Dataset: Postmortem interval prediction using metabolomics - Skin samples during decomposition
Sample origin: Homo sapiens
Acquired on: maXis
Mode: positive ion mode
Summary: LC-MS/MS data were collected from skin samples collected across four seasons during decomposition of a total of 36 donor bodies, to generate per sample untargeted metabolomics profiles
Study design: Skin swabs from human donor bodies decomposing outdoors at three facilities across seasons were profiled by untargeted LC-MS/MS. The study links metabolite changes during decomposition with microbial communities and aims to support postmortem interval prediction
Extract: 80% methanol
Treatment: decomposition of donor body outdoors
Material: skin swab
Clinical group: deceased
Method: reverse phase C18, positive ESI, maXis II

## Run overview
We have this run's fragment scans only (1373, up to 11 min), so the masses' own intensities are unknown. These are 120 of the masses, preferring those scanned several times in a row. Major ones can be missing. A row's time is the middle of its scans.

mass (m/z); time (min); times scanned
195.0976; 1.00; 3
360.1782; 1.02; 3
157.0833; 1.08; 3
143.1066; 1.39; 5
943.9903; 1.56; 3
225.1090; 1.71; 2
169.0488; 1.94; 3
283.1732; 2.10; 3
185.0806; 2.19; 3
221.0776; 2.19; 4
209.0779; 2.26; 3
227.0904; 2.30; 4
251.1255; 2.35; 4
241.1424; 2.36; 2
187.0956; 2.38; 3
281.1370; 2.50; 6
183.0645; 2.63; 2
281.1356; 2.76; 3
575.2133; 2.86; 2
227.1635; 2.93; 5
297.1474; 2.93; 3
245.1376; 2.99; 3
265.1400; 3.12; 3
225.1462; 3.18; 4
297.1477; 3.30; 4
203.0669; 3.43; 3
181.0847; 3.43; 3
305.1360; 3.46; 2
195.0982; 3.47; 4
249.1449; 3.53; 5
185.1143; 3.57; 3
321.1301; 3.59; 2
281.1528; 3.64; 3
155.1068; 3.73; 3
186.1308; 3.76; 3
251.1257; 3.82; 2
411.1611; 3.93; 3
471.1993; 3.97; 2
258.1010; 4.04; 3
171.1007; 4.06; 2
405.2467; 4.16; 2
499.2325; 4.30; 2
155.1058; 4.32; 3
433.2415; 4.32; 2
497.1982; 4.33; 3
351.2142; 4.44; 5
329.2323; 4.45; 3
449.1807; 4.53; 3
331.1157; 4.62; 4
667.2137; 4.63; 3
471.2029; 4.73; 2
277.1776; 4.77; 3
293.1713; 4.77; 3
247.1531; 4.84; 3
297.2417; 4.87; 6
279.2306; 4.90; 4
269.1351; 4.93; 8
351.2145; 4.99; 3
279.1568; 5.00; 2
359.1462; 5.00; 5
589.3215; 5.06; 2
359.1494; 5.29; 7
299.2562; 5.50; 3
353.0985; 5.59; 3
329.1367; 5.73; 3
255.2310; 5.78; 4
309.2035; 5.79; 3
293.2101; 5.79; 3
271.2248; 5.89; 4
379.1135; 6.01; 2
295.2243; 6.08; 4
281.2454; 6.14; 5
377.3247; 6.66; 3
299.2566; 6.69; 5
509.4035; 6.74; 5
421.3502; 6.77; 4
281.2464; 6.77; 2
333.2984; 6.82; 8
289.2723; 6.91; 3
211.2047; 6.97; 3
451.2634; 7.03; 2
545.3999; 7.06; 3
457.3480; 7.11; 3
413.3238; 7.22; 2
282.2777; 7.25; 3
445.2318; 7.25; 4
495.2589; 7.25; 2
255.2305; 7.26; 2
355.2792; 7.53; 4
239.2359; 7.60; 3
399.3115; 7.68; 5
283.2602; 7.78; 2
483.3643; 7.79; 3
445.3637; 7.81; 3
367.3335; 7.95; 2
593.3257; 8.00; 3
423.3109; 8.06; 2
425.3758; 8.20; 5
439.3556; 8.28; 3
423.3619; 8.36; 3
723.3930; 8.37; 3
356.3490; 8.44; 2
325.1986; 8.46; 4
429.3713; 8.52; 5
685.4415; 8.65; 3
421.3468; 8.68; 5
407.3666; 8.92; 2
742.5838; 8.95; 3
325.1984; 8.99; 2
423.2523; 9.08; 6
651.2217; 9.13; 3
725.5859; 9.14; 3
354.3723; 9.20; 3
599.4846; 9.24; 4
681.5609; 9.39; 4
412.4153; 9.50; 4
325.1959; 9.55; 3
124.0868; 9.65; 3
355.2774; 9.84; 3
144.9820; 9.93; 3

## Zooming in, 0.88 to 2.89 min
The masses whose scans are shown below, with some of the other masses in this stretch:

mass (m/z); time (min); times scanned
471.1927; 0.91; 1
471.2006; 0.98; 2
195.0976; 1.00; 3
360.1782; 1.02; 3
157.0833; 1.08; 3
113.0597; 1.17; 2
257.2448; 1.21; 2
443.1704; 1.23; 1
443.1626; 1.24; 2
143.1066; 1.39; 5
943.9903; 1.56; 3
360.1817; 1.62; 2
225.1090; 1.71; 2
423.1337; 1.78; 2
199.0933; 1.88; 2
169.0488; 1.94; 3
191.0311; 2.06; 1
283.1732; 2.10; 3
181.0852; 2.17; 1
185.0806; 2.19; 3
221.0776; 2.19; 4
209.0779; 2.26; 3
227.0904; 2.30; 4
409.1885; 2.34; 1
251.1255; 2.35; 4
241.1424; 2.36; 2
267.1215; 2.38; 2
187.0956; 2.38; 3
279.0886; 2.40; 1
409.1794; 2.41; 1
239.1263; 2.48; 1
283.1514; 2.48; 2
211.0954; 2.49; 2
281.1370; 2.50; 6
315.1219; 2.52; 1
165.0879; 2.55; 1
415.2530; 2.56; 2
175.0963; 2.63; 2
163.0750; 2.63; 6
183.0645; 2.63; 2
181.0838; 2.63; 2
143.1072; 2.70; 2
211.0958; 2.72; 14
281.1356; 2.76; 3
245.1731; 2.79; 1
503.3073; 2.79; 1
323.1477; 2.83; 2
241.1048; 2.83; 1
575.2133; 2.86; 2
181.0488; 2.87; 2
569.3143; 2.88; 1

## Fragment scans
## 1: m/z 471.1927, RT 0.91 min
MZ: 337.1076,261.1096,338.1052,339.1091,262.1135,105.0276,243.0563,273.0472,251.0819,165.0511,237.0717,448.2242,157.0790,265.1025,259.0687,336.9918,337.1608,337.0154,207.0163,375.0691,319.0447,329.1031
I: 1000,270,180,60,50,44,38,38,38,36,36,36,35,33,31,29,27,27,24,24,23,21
C24H32NaO8+; most likely C24H32O8 as [M+Na]+. No structure assigned. A better scan would help confirm this.
Fragment ions: m/z 337.1076 C18H18NaO5+

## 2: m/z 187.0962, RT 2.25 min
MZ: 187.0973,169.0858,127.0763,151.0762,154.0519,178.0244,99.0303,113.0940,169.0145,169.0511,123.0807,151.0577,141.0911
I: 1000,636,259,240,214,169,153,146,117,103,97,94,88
C9H15O4+; most likely C9H14O4 as [M+H]+. No structure assigned.
Fragment ions: m/z 123.0807 C8H11O+ (loss of CH2O2 + H2O); m/z 127.0763 C7H11O2+ (loss of C2H4O2); m/z 141.0911 C8H13O2+ (loss of CH2O2); m/z 151.0762 C9H11O2+ (loss of 2 H2O); m/z 169.0858 C9H13O3+ (loss of H2O); m/z 187.0973 C9H15O4+ precursor
Possible structures for C9H14O4 [M+H]+ (probability): CCCC1OCC2(O)COC(=O)C12 (0.09); SAB 2, CC1=C(C(O)C(C)C)C(=O)OC1O (0.04); something else (0.87)

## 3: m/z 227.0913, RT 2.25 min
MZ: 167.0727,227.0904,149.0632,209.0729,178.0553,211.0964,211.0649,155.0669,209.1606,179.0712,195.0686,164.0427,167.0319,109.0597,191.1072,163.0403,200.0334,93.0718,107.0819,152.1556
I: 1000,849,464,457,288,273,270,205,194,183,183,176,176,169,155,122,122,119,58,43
Ion formula probably C11H15O5+. Possibly formed in the source. Much of the strong signal is not assigned to this ion.

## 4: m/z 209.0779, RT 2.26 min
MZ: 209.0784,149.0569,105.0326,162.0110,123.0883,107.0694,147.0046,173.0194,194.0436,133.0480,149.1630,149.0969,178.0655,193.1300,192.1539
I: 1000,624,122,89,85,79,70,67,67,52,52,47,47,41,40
Ion formula probably C9H14NaO4+.
Fragment ions: m/z 107.0694 C4H11O3+; m/z 133.0480 C5H9O4+ (loss of C4H5Na); m/z 149.0569 C7H10NaO2+ (loss of C2H4O2); m/z 209.0784 C9H14NaO4+ precursor

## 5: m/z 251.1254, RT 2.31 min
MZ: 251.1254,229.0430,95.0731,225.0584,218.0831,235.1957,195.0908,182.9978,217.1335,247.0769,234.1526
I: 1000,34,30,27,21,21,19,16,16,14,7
Ion formula probably C12H20NaO4+. Another ion of the same compound would help confirm this.

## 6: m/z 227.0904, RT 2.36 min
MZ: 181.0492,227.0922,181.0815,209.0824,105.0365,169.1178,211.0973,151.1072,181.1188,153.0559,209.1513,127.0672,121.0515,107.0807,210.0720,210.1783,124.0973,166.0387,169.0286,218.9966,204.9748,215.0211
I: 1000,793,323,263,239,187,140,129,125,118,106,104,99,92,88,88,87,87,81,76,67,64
Ion formula probably C11H15O5+.
Fragment ions: m/z 153.0559 C8H9O3+ (loss of C3H6O2); m/z 181.0492 C9H9O4+ (loss of C2H6O); m/z 209.0824 C11H13O4+ (loss of H2O); m/z 227.0922 C11H15O5+ precursor

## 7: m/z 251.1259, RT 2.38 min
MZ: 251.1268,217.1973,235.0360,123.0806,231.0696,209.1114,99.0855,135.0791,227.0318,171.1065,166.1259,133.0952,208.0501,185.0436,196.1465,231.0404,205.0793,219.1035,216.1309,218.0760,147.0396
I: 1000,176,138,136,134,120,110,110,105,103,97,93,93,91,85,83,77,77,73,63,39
Ion formula probably C12H20NaO4+. Another ion of the same compound would help confirm this.

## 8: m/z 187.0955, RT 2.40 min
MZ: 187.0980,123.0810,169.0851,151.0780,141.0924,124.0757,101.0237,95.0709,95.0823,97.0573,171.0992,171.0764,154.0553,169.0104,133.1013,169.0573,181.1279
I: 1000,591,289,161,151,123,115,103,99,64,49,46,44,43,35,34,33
C9H15O4+; most likely C9H14O4 as [M+H]+. No structure assigned. A better scan would help confirm this.
Fragment ions: m/z 101.0237 C4H5O3+ (loss of C5H10O); m/z 123.0810 C8H11O+ (loss of CH2O2 + H2O); m/z 141.0924 C8H13O2+ (loss of CH2O2); m/z 169.0851 C9H13O3+ (loss of H2O); m/z 187.0980 C9H15O4+ precursor

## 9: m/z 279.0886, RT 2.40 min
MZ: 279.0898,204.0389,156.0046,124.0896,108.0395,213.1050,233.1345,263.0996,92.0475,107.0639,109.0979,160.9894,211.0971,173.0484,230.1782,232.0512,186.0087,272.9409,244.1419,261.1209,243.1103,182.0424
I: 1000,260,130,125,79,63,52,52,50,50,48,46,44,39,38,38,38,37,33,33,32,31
Ion formula probably C12H15N4O2S+.

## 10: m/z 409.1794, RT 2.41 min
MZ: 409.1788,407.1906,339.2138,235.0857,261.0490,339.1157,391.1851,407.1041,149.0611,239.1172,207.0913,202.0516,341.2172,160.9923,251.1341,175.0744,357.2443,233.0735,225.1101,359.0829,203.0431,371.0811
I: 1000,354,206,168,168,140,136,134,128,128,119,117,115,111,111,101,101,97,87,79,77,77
Ion formula probably C19H30NaO8+. Another ion of the same compound would help confirm this. Much of the strong signal is not assigned to this ion.

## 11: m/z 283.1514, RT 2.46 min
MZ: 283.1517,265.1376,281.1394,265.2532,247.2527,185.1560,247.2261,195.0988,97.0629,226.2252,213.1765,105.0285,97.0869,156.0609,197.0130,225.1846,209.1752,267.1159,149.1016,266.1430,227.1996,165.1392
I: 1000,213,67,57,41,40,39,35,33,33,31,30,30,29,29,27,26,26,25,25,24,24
Ion formula probably C15H23O5+. A better scan would help confirm this.

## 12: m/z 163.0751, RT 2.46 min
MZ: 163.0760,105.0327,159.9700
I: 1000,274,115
Composition C10H11O2+; not identified further. A better scan would help confirm this.
Fragment ions: m/z 105.0327 C7H5O+ (loss of C3H6O); m/z 163.0760 C10H11O2+ precursor
Possible structures for C10H10O2 [M+H]+ (probability): Benzoylacetone, CC(=O)CC(=O)c1ccccc1 (0.26); Allyl benzoate, C=CCOC(=O)c1ccccc1 (0.19); something else (0.55)

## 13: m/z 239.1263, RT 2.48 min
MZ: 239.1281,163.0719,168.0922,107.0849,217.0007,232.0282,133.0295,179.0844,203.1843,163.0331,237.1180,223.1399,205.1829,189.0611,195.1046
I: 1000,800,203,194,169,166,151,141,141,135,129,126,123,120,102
Composition C13H19O4+; not identified further. A better scan would help confirm this. Much of the strong signal is not assigned to this ion.

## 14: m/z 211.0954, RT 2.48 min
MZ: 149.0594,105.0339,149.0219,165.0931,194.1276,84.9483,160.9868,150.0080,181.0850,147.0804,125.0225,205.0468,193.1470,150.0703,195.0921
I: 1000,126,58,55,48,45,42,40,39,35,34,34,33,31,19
[M+H]+ of C11H14O4, probably 2-(2-Hydroxyethoxy)ethyl benzoate, O=C(OCCOCCO)c1ccccc1. A better scan would help confirm this.
Fragment ions: m/z 105.0339 C7H5O+ benzoyl; m/z 149.0219 C8H5O3+; m/z 149.0594 C9H9O2+ (piece *CCOC(=O)c1ccccc1)
Possible structures for C11H14O4 [M+H]+ (probability): 2-(2-Hydroxyethoxy)ethyl benzoate, O=C(OCCOCCO)c1ccccc1 (0.77); something else (0.23)

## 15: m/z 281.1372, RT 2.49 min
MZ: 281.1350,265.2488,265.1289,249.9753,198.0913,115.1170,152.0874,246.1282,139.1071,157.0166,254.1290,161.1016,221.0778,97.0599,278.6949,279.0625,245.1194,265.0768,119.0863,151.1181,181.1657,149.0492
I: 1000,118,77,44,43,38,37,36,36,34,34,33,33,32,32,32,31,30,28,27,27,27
Precursor loses HCN to 254.1290, C6H10O5 to 119.0863. Fragments with one fitting formula: 119.0863 C9H11+.

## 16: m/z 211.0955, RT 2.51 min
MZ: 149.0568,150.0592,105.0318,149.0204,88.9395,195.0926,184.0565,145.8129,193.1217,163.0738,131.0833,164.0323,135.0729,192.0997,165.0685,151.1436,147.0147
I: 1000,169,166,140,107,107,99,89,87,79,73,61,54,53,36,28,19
Composition C11H15O4+; not identified further. A better scan would help confirm this. Much of the strong signal is not assigned to this ion.

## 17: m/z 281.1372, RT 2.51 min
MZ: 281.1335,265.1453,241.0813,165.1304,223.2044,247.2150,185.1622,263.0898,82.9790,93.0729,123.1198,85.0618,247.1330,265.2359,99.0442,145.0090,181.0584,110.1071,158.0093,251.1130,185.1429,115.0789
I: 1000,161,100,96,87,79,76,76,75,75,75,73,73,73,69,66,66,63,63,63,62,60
Unknown.

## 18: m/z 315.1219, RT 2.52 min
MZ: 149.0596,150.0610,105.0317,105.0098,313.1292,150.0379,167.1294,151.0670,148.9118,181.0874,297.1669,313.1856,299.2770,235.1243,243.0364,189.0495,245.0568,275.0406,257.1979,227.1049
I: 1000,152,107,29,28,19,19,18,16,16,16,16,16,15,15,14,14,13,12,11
[M+H]+ of C18H18O5; best candidate, uncertain: Diethylene glycol dibenzoate, O=C(OCCOCCOC(=O)c1ccccc1)c1ccccc1. A better scan would help confirm this.
Fragment ions: m/z 149.0596 C9H9O2+
Possible structures for C18H18O5 [M+H]+ (probability): Diethylene glycol dibenzoate, O=C(OCCOCCOC(=O)c1ccccc1)c1ccccc1 (0.62); something else (0.38)

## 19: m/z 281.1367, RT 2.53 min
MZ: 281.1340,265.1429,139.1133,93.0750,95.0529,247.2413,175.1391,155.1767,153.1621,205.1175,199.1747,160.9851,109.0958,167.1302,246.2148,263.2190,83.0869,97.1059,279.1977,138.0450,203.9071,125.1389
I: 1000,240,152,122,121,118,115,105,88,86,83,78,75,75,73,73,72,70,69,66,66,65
Fragments with one fitting formula: 153.1621 C11H21+, 139.1133 C9H15O+, 83.0869 C6H11+.

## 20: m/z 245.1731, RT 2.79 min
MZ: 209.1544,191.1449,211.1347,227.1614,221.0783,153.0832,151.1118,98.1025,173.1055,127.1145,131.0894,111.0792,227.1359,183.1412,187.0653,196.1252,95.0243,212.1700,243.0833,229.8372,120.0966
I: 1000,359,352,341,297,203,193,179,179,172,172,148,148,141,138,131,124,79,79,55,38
Ion formula probably C13H25O4+.

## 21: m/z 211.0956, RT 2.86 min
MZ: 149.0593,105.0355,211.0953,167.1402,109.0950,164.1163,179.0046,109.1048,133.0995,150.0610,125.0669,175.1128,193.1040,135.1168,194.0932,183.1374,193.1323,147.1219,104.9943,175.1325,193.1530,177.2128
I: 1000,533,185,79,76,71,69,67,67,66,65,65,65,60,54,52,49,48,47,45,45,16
[M+H]+ of C11H14O4, probably 2-(2-Hydroxyethoxy)ethyl benzoate, O=C(OCCOCCO)c1ccccc1. Class: Benzene and substituted derivatives. A better scan would help confirm this.
Fragment ions: m/z 133.0995 C10H13+ (loss of CH2O4); m/z 149.0593 C9H9O2+ (piece *CCOC(=O)c1ccccc1); m/z 211.0953 C11H15O4+ precursor
Possible structures for C11H14O4 [M+H]+ (probability): 2-(2-Hydroxyethoxy)ethyl benzoate, O=C(OCCOCCO)c1ccccc1 (0.71); something else (0.29)

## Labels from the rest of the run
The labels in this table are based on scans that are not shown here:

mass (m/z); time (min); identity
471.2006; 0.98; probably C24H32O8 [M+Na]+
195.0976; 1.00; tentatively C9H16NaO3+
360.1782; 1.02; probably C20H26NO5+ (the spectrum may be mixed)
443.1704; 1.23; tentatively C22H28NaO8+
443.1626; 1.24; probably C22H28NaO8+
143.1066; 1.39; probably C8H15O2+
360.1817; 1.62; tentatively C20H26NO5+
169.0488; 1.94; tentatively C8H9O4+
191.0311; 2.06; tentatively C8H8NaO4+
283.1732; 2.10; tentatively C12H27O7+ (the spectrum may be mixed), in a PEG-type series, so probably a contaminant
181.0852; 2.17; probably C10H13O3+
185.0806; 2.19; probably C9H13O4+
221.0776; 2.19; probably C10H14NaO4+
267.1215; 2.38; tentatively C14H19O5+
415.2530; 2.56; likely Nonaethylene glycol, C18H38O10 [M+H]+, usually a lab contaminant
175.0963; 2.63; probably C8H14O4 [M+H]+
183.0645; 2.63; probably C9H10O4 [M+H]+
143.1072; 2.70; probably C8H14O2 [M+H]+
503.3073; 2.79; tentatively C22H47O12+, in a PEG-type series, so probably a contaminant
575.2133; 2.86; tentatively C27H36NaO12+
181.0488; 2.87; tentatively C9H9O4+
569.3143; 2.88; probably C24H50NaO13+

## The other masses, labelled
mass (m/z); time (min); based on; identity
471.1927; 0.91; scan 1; probably C24H32O8 [M+Na]+
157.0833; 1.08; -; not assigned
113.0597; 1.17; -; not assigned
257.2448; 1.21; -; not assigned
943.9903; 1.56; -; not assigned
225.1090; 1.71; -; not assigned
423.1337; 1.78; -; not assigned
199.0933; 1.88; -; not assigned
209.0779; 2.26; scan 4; tentatively C9H14NaO4+
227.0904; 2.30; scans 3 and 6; tentatively C11H15O5+ (the spectrum may be mixed)
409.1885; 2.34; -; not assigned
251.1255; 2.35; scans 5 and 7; tentatively C12H20NaO4+
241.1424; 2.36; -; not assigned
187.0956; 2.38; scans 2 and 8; probably C9H14O4 [M+H]+
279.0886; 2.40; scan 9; tentatively C12H15N4O2S+
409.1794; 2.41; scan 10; tentatively C19H30NaO8+ (the spectrum may be mixed)
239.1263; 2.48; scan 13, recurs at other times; probably C13H19O4+ (the spectrum may be mixed) (perhaps background, or a peak's tail)
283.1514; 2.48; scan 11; tentatively C15H23O5+
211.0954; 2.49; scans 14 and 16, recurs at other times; likely 2-(2-Hydroxyethoxy)ethyl benzoate, C11H14O4 [M+H]+, usually a lab contaminant (perhaps background, or a peak's tail)
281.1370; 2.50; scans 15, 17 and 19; not assigned
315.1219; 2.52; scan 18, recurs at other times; tentatively Diethylene glycol dibenzoate, C18H18O5 [M+H]+, usually a lab contaminant (perhaps background, or a peak's tail)
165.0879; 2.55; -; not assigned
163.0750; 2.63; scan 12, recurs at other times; probably C10H11O2+ (perhaps background, or a peak's tail)
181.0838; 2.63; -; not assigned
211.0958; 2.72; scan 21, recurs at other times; likely 2-(2-Hydroxyethoxy)ethyl benzoate, C11H14O4 [M+H]+, usually a lab contaminant (perhaps background, or a peak's tail)
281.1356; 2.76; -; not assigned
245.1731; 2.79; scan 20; tentatively C13H25O4+
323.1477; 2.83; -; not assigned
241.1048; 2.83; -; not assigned